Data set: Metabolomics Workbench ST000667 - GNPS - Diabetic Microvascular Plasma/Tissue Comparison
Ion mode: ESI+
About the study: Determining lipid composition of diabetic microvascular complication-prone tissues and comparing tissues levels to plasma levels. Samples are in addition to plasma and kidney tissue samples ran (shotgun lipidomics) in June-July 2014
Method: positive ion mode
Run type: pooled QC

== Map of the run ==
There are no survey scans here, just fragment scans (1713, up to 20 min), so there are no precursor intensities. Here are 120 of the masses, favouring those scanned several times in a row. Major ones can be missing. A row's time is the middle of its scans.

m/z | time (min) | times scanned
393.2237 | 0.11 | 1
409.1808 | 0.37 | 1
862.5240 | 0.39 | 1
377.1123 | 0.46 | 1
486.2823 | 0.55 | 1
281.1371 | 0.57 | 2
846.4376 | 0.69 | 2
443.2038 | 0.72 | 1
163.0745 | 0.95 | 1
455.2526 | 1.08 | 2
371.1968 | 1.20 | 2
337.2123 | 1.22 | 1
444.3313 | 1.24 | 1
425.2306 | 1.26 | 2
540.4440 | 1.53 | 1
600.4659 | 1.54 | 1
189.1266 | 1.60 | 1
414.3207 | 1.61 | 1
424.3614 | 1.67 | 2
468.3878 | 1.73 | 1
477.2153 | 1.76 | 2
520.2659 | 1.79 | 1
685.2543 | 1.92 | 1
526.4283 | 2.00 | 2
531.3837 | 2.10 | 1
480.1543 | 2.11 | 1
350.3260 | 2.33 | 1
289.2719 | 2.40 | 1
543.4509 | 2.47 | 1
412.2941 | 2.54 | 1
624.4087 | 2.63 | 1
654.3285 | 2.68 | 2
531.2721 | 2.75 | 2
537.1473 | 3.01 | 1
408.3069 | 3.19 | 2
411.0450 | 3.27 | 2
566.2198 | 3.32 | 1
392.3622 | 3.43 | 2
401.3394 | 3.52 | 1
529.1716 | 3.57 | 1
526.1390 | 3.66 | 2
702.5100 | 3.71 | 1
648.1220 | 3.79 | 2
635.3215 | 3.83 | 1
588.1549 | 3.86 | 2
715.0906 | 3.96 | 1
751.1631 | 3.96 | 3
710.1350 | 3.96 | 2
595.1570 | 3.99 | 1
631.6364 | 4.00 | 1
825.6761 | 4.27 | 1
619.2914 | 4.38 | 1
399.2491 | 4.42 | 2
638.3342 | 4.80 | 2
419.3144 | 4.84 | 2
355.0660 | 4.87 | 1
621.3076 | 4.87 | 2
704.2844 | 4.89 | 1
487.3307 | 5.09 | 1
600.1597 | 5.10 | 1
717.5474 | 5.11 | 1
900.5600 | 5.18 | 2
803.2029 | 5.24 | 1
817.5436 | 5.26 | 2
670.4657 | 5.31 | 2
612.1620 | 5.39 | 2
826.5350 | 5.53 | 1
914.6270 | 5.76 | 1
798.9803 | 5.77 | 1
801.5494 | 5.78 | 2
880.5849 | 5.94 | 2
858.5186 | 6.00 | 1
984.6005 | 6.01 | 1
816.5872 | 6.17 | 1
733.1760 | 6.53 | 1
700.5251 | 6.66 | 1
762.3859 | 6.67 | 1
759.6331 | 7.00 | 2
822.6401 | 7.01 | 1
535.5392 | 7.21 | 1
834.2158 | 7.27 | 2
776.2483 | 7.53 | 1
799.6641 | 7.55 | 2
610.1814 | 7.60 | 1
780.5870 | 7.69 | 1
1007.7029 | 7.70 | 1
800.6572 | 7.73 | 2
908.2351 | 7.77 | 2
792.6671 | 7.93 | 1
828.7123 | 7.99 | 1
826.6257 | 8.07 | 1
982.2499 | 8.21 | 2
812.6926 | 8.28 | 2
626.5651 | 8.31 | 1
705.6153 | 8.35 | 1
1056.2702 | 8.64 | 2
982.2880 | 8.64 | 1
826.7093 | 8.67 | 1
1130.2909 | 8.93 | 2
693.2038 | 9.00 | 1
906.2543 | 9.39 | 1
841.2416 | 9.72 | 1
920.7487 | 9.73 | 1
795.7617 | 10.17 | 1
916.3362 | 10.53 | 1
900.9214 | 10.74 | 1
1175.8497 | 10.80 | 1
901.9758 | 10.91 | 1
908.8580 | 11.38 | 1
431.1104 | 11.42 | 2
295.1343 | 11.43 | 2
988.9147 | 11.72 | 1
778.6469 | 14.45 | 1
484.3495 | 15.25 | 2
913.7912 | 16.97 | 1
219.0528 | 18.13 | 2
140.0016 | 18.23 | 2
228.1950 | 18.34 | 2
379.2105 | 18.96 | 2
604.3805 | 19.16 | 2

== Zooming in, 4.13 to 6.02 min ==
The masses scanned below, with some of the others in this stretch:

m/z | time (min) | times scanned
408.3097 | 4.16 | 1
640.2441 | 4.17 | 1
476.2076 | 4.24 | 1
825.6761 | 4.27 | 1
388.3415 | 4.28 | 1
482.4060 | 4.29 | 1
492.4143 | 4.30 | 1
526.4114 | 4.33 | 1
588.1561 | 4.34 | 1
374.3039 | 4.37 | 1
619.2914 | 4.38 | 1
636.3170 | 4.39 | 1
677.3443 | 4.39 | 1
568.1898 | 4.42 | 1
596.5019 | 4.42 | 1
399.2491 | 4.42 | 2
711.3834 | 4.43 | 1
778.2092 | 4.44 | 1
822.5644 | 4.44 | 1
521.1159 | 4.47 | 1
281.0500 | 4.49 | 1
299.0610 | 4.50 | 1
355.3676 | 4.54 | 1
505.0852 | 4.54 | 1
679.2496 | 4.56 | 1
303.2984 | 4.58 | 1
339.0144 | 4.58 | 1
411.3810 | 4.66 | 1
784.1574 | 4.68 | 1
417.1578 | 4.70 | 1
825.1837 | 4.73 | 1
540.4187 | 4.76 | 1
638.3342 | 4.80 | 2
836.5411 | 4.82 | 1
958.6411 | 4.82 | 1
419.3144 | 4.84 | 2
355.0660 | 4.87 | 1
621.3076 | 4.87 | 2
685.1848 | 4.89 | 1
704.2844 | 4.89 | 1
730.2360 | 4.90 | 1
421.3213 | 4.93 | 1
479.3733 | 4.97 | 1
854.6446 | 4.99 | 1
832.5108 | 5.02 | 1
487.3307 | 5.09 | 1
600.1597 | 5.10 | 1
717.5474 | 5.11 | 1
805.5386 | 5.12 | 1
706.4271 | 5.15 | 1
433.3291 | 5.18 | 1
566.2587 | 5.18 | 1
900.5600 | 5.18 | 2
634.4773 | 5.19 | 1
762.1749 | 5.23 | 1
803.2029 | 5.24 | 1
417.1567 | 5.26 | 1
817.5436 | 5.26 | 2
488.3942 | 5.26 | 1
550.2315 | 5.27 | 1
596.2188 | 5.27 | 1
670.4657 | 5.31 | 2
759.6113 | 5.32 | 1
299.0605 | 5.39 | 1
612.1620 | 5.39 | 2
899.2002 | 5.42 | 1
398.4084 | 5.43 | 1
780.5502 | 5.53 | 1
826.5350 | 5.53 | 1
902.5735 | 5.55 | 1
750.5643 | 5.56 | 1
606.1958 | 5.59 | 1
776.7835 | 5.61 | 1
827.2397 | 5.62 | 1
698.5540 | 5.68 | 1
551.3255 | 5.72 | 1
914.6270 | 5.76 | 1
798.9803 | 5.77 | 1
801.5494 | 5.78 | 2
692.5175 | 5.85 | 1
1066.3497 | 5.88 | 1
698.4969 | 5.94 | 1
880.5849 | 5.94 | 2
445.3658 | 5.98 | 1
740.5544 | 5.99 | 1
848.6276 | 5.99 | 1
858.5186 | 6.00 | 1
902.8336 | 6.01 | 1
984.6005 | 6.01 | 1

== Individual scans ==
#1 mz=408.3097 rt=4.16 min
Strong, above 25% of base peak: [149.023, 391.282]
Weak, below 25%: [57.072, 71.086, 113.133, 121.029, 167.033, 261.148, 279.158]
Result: C24H42NO4+; most likely C24H38O4 as [M+NH4]+. No structure assigned. Estimated probability 0.87.
Peaks:
  149.023 C8H5O3+
  167.033 C8H7O4+
  279.158 C16H23O4+
  391.282 C24H39O4+ (loss of NH3)

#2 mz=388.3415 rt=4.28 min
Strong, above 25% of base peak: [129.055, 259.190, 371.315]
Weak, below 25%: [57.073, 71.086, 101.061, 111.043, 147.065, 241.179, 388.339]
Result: [M+NH4]+ of C22H42O4, probably Di(2-ethylhexyl) adipate, CCCCC(CC)COC(=O)CCCCC(=O)OCC(CC)CCCC. Estimated probability 0.74.
Peaks:
  71.086 C5H11+
  111.043 C6H7O2+
  129.055 C6H9O3+
  147.065 C6H11O4+
  259.190 C14H27O4+ (piece *OC(=O)CCCCC(=O)OCC(CC)CCCC)
  371.315 C22H43O4+ (loss of NH3)
  388.339 precursor
Possible structures for C22H42O4 [M+NH4]+ (probability):
  Di(2-ethylhexyl) adipate, CCCCC(CC)COC(=O)CCCCC(=O)OCC(CC)CCCC 0.74
  Dioctyl adipate, CCCCCCCCOC(=O)CCCCC(=O)OCCCCCCCC 0.07
  other 0.19

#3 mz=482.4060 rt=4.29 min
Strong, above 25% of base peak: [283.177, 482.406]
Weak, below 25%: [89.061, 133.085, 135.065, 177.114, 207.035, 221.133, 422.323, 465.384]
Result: Best ion formula, uncertain: C25H56NO7+. This scan alone may not settle the call.

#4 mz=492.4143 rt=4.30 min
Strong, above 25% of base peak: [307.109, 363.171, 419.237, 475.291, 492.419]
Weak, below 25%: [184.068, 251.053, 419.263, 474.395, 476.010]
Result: Best ion formula, uncertain: C27H59NO4P+. Much of the strong signal is not assigned to this ion.

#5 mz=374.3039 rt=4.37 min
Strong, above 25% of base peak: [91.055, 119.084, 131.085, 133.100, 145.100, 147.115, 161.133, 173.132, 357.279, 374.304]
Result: Best ion formula, uncertain: C24H40NO2+. Estimated probability 0.69.
Peaks:
  119.084 C9H11+
  131.085 C10H11+
  145.100 C11H13+
  161.133 C12H17+
  173.132 C13H17+
  357.279 C24H37O2+ (loss of NH3)
  374.304 precursor

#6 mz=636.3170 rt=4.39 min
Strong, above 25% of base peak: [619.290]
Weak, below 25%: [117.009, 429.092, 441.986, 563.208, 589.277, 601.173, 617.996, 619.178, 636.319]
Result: Tentative formulas, best first: C36H46NO9+ 0.10. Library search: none.

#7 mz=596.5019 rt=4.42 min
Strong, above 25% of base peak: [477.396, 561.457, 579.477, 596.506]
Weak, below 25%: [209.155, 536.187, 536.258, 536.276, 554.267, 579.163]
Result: Best ion formula, uncertain: C32H70NO8+. This scan alone may not settle the call.

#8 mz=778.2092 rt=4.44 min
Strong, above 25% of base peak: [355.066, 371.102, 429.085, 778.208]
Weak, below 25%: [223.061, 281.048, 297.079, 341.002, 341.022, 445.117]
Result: Likely siloxane background ion. Estimated probability 0.95.

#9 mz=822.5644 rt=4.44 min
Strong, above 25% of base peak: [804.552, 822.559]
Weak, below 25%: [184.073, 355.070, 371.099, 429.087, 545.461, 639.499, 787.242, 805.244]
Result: C46H81NO9P+; most likely C46H80NO9P as [M+H]+. No structure assigned. Estimated probability 0.90. Likely class: Glycerophospholipids.
Peaks:
  184.073 C5H15NO4P+
  804.552 C46H79NO8P+ (loss of H2O)
  822.559 precursor

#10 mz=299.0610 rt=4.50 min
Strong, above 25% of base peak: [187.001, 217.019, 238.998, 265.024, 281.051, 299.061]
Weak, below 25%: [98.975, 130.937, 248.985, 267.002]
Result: Likely siloxane background ion. Estimated probability 0.95.

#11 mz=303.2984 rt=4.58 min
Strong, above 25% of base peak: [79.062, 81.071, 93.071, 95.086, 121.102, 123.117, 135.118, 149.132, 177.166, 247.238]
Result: Mass differences fit C4H8 to 247.238. By mass alone: 95.086 C7H11+. No formula scored well. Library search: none.

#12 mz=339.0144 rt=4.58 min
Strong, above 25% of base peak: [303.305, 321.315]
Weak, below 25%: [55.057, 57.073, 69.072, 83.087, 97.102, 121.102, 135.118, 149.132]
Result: By mass alone: 121.102 C9H13+, 97.102 C7H13+. No formula scored well. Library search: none.

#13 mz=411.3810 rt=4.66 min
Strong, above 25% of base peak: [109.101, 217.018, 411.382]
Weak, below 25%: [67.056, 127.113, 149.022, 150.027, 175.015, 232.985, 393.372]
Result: The ion is C26H51O3+. This ion alone may not settle the call.

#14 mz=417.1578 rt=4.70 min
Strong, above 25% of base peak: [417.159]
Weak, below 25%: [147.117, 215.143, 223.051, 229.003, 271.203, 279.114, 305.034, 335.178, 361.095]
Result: [M+H]+ of C19H30O6P2, probably CC(C)(C)c1ccc(OP2OCC3(COP(O)OC3)CO2)c(C(C)(C)C)c1. Estimated probability 0.79.
Peaks:
  147.117 C11H15+
  215.143 C15H19O+
  223.051 C11H12O3P+
  229.003 C5H11O6P2+ (piece *OP1OCC2(COP(O)OC2)CO1)
  305.034 C11H15O6P2+
  335.178 C19H28O3P+ (loss of H3O3P)
  361.095 C15H23O6P2+ (loss of C4H8)
  417.159 precursor
Possible structures for C19H30O6P2 [M+H]+ (probability):
  CC(C)(C)c1ccc(OP2OCC3(COP(O)OC3)CO2)c(C(C)(C)C)c1 0.79
  other 0.21

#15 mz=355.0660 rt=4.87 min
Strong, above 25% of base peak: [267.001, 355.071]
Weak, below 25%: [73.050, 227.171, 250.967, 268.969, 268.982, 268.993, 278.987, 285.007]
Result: Likely siloxane background ion. Estimated probability 0.95.

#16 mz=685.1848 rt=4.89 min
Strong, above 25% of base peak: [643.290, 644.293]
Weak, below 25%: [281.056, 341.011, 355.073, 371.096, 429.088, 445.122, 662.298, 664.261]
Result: Likely siloxane background ion. This scan alone may not settle the call. Estimated probability 0.93.

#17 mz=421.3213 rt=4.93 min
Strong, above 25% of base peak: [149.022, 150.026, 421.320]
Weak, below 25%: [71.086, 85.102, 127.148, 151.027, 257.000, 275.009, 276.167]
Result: By mass alone: 127.148 C9H19+, 85.102 C6H13+, 71.086 C5H11+. No formula scored well. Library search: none.

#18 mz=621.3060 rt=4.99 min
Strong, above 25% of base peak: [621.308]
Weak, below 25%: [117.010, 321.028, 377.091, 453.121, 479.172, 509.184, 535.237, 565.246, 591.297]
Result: C33H51O7P2+; most likely C33H50O7P2 as [M+H]+. No structure assigned. This scan alone may not settle the call. Estimated probability 0.89.
Peaks:
  321.028 C11H15O7P2+
  377.091 C15H23O7P2+
  453.121 C21H27O7P2+
  479.172 C24H33O6P2+
  509.184 C25H35O7P2+
  535.237 C28H41O6P2+ (loss of C5H10O)
  565.246 C29H43O7P2+ (loss of C4H8)
  591.297 C32H49O6P2+ (loss of CH2O)
  621.308 precursor
Possible structures for C33H50O7P2 [M+H]+ (probability):
  CC(C)(C)c1ccc(OP2OCC3(CO2)COP(=O)(Oc2ccc(C(C)(C)C)cc2C(C)(C)C)OC3)c(C(C)(C)C)c1 0.29
  CC(C)(C)c1ccc(OP2(=O)OCC3(CO2)COP(=O)(c2ccc(C(C)(C)C)cc2C(C)(C)C)OC3)c(C(C)(C)C)c1 (in silico) 0.03
  other 0.68

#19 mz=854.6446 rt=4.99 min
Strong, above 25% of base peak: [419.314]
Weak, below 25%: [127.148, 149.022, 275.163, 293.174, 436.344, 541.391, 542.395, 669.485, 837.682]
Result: Tentatively Diisononyl phthalate, CC(C)CCCCCCOC(=O)c1ccccc1C(=O)OCCCCCCC(C)C or a related isomer (C26H42O4, [2M+NH4]+). This ion alone may not settle the call. Estimated probability 0.68.
Peaks:
  127.148 C9H19+
  275.163 C17H23O3+
  419.314 C26H43O4+

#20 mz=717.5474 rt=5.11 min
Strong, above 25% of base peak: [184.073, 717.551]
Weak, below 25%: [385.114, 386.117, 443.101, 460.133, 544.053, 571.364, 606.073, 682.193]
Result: Best ion formula, uncertain: C39H78N2O7P+. This ion alone may not settle the call.

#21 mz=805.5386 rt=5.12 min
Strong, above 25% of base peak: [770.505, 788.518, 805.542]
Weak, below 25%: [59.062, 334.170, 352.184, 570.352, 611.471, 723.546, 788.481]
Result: Mass differences fit NH3 to 788.518, H2O + NH3 to 770.505. No formula scored well. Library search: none.

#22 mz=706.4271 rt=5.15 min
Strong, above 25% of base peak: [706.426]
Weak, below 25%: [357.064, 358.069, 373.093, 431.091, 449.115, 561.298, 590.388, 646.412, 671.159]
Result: Mass differences fit C2H4O2 to 646.412. No formula scored well. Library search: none.

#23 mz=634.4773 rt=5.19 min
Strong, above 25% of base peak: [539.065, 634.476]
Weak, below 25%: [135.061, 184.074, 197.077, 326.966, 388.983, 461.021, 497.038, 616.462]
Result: Best ion formula, uncertain: C34H69NO7P+. Much of the strong signal is not assigned to this ion.

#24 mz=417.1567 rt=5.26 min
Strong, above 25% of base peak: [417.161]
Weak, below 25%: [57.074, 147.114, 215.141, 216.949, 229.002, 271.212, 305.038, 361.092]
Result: Best ion formula, uncertain: C19H31O6P2+. This scan alone may not settle the call.

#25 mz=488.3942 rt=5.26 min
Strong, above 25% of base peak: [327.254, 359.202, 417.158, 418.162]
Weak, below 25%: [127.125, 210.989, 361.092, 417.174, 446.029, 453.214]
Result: Best ion formula, uncertain: C27H54NO6+. This scan alone may not settle the call.

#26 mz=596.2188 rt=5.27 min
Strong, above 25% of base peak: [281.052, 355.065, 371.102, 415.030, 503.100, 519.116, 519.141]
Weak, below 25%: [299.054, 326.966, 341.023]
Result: Likely siloxane background ion. Estimated probability 0.95.

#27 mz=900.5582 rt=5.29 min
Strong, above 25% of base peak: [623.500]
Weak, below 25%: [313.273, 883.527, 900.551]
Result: C47H83NO13P+; most likely C47H79O13P as [M+NH4]+. No structure assigned. Estimated probability 0.90. Likely class: Glycerophospholipids.
Peaks:
  883.527 C47H80O13P+ (loss of NH3)
  900.551 precursor

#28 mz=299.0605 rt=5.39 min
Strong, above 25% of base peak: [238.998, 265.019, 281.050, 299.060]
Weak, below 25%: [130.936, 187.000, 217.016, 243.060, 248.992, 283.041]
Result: Likely siloxane background ion. Estimated probability 0.95.

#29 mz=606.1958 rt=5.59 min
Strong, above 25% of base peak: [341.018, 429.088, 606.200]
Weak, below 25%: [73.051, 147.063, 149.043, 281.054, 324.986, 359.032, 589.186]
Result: Likely siloxane background ion. Estimated probability 0.95.

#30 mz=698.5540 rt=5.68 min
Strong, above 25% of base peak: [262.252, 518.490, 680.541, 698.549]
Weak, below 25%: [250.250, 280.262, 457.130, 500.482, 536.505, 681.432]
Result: The ion is C40H76NO8+. Estimated probability 1.00.
Peaks:
  262.252 C18H32N+
  280.262 C18H34NO+
  500.482 C34H62NO+
  518.490 C34H64NO2+
  536.505 C34H66NO3+
  698.549 precursor

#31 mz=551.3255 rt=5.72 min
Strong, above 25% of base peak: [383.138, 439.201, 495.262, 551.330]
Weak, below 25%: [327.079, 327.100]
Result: [M+H]+ of C34H47O4P; best candidate, uncertain: bis(2,4-ditert-butylphenyl) phenyl phosphate, CC(C)(C)c1ccc(OP(=O)(Oc2ccccc2)Oc2ccc(C(C)(C)C)cc2C(C)(C)C)c(C(C)(C)C)c1. Estimated probability 0.55.
Peaks:
  327.079 C18H16O4P+
  383.138 C22H24O4P+
  439.201 C26H32O4P+
  551.330 precursor
Possible structures for C34H47O4P [M+H]+ (probability):
  bis(2,4-ditert-butylphenyl) phenyl phosphate, CC(C)(C)c1ccc(OP(=O)(Oc2ccccc2)Oc2ccc(C(C)(C)C)cc2C(C)(C)C)c(C(C)(C)C)c1 0.55
  other 0.45

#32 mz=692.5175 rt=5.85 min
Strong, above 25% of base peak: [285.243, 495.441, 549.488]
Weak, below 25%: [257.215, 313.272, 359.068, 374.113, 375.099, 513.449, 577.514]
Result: A weak lead: PA 34:1, C37H71O8P, [M+NH4]+. Estimated probability 0.66.
Peaks:
  257.215 C18H27N+•
  285.243 C17H33O3+
  313.272 C19H37O3+
  495.441 C31H59O4+
  513.449 C31H61O5+
  549.488 C35H65O4+

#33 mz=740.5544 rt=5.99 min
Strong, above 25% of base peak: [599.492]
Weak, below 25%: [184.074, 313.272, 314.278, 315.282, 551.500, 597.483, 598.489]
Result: Probably PC O-34:4, C42H78NO7P, as [M+H]+. This scan alone may not settle the call. Estimated probability 0.80.
Peaks:
  184.074 C5H15NO4P+

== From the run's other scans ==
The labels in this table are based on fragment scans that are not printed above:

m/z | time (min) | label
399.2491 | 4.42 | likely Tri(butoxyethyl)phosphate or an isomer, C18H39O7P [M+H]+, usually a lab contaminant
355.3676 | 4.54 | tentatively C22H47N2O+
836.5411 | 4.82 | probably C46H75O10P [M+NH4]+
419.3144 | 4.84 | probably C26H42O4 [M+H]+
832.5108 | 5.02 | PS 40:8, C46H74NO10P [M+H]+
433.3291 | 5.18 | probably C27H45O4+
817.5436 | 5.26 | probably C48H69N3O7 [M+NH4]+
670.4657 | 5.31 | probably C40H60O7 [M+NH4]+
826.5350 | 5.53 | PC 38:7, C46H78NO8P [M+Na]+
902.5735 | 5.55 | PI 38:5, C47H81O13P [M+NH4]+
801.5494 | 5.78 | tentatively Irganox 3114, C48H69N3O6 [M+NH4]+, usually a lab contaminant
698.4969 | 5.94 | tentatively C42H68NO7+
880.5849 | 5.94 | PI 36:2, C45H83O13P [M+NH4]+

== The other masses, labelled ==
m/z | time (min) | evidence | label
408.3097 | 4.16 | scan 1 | probably C24H38O4 [M+NH4]+
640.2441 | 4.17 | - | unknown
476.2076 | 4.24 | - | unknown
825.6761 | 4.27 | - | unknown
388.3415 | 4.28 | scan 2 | likely Di(2-ethylhexyl) adipate, C22H42O4 [M+NH4]+, usually a lab contaminant
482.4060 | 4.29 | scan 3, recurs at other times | tentatively C25H56NO7+ (perhaps background, or a peak's tail)
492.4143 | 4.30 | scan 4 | tentatively C27H59NO4P+ (the spectrum may be mixed)
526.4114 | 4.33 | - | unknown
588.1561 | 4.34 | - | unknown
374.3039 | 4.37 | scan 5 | tentatively C24H40NO2+
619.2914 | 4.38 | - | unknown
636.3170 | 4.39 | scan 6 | unknown
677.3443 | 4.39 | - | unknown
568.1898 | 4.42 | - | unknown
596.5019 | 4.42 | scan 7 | tentatively C32H70NO8+
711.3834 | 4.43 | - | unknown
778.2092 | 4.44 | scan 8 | probably a siloxane background ion
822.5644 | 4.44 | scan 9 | probably C46H80NO9P [M+H]+
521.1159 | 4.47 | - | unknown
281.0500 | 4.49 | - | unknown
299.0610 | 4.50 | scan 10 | probably a siloxane background ion
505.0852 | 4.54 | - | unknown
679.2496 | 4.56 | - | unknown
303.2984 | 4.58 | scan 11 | unknown
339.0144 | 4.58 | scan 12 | unknown
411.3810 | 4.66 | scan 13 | probably C26H51O3+
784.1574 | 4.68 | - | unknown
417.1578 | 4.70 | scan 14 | likely CC(C)(C)c1ccc(OP2OCC3(COP(O)OC3)CO2)c(C(C)(C)C)c1, C19H30O6P2 [M+H]+, usually a lab contaminant
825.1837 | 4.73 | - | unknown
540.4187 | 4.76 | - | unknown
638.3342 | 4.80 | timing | probably [M+NH4]+ of the molecule that gives 621.3076 (C33H50O7P2)
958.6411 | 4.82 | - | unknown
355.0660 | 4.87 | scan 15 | probably a siloxane background ion
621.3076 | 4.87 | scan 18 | probably C33H50O7P2 [M+H]+
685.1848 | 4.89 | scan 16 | probably a siloxane background ion
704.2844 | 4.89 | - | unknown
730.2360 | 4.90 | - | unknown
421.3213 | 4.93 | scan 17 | unknown
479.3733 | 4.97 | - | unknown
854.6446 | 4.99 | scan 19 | tentatively Diisononyl phthalate or an isomer, C26H42O4 [2M+NH4]+, usually a lab contaminant
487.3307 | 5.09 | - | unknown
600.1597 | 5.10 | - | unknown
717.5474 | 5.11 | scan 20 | tentatively C39H78N2O7P+
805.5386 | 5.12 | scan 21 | unknown
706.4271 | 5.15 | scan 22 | unknown
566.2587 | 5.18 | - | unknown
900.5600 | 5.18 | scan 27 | probably C47H79O13P [M+NH4]+
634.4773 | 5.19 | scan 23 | tentatively C34H69NO7P+ (the spectrum may be mixed)
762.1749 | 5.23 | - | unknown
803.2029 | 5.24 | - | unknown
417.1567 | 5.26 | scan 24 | tentatively C19H31O6P2+
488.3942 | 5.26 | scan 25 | tentatively C27H54NO6+
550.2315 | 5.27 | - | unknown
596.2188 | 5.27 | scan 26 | probably a siloxane background ion
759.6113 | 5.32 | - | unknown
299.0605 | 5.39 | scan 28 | probably a siloxane background ion
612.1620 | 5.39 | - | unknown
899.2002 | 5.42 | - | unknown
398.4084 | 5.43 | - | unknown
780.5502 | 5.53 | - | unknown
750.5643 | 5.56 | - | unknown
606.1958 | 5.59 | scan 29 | probably a siloxane background ion
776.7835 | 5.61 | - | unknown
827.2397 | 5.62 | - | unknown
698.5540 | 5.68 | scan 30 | C40H76NO8+
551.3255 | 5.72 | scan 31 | tentatively bis(2,4-ditert-butylphenyl) phenyl phosphate, C34H47O4P [M+H]+, usually a lab contaminant
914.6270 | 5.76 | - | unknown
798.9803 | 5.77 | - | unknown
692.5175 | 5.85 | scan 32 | tentatively PA 34:1, C37H71O8P [M+NH4]+
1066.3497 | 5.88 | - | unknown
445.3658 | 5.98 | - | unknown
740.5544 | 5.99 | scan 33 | likely PC O-34:4, C42H78NO7P [M+H]+
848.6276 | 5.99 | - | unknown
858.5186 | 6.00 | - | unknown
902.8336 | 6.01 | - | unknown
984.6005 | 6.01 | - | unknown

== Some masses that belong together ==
- At 4.87 min, 2 masses probably come from one molecule, C33H50O7P2: 621.3076 [M+H]+ and 638.3342 [M+NH4]+.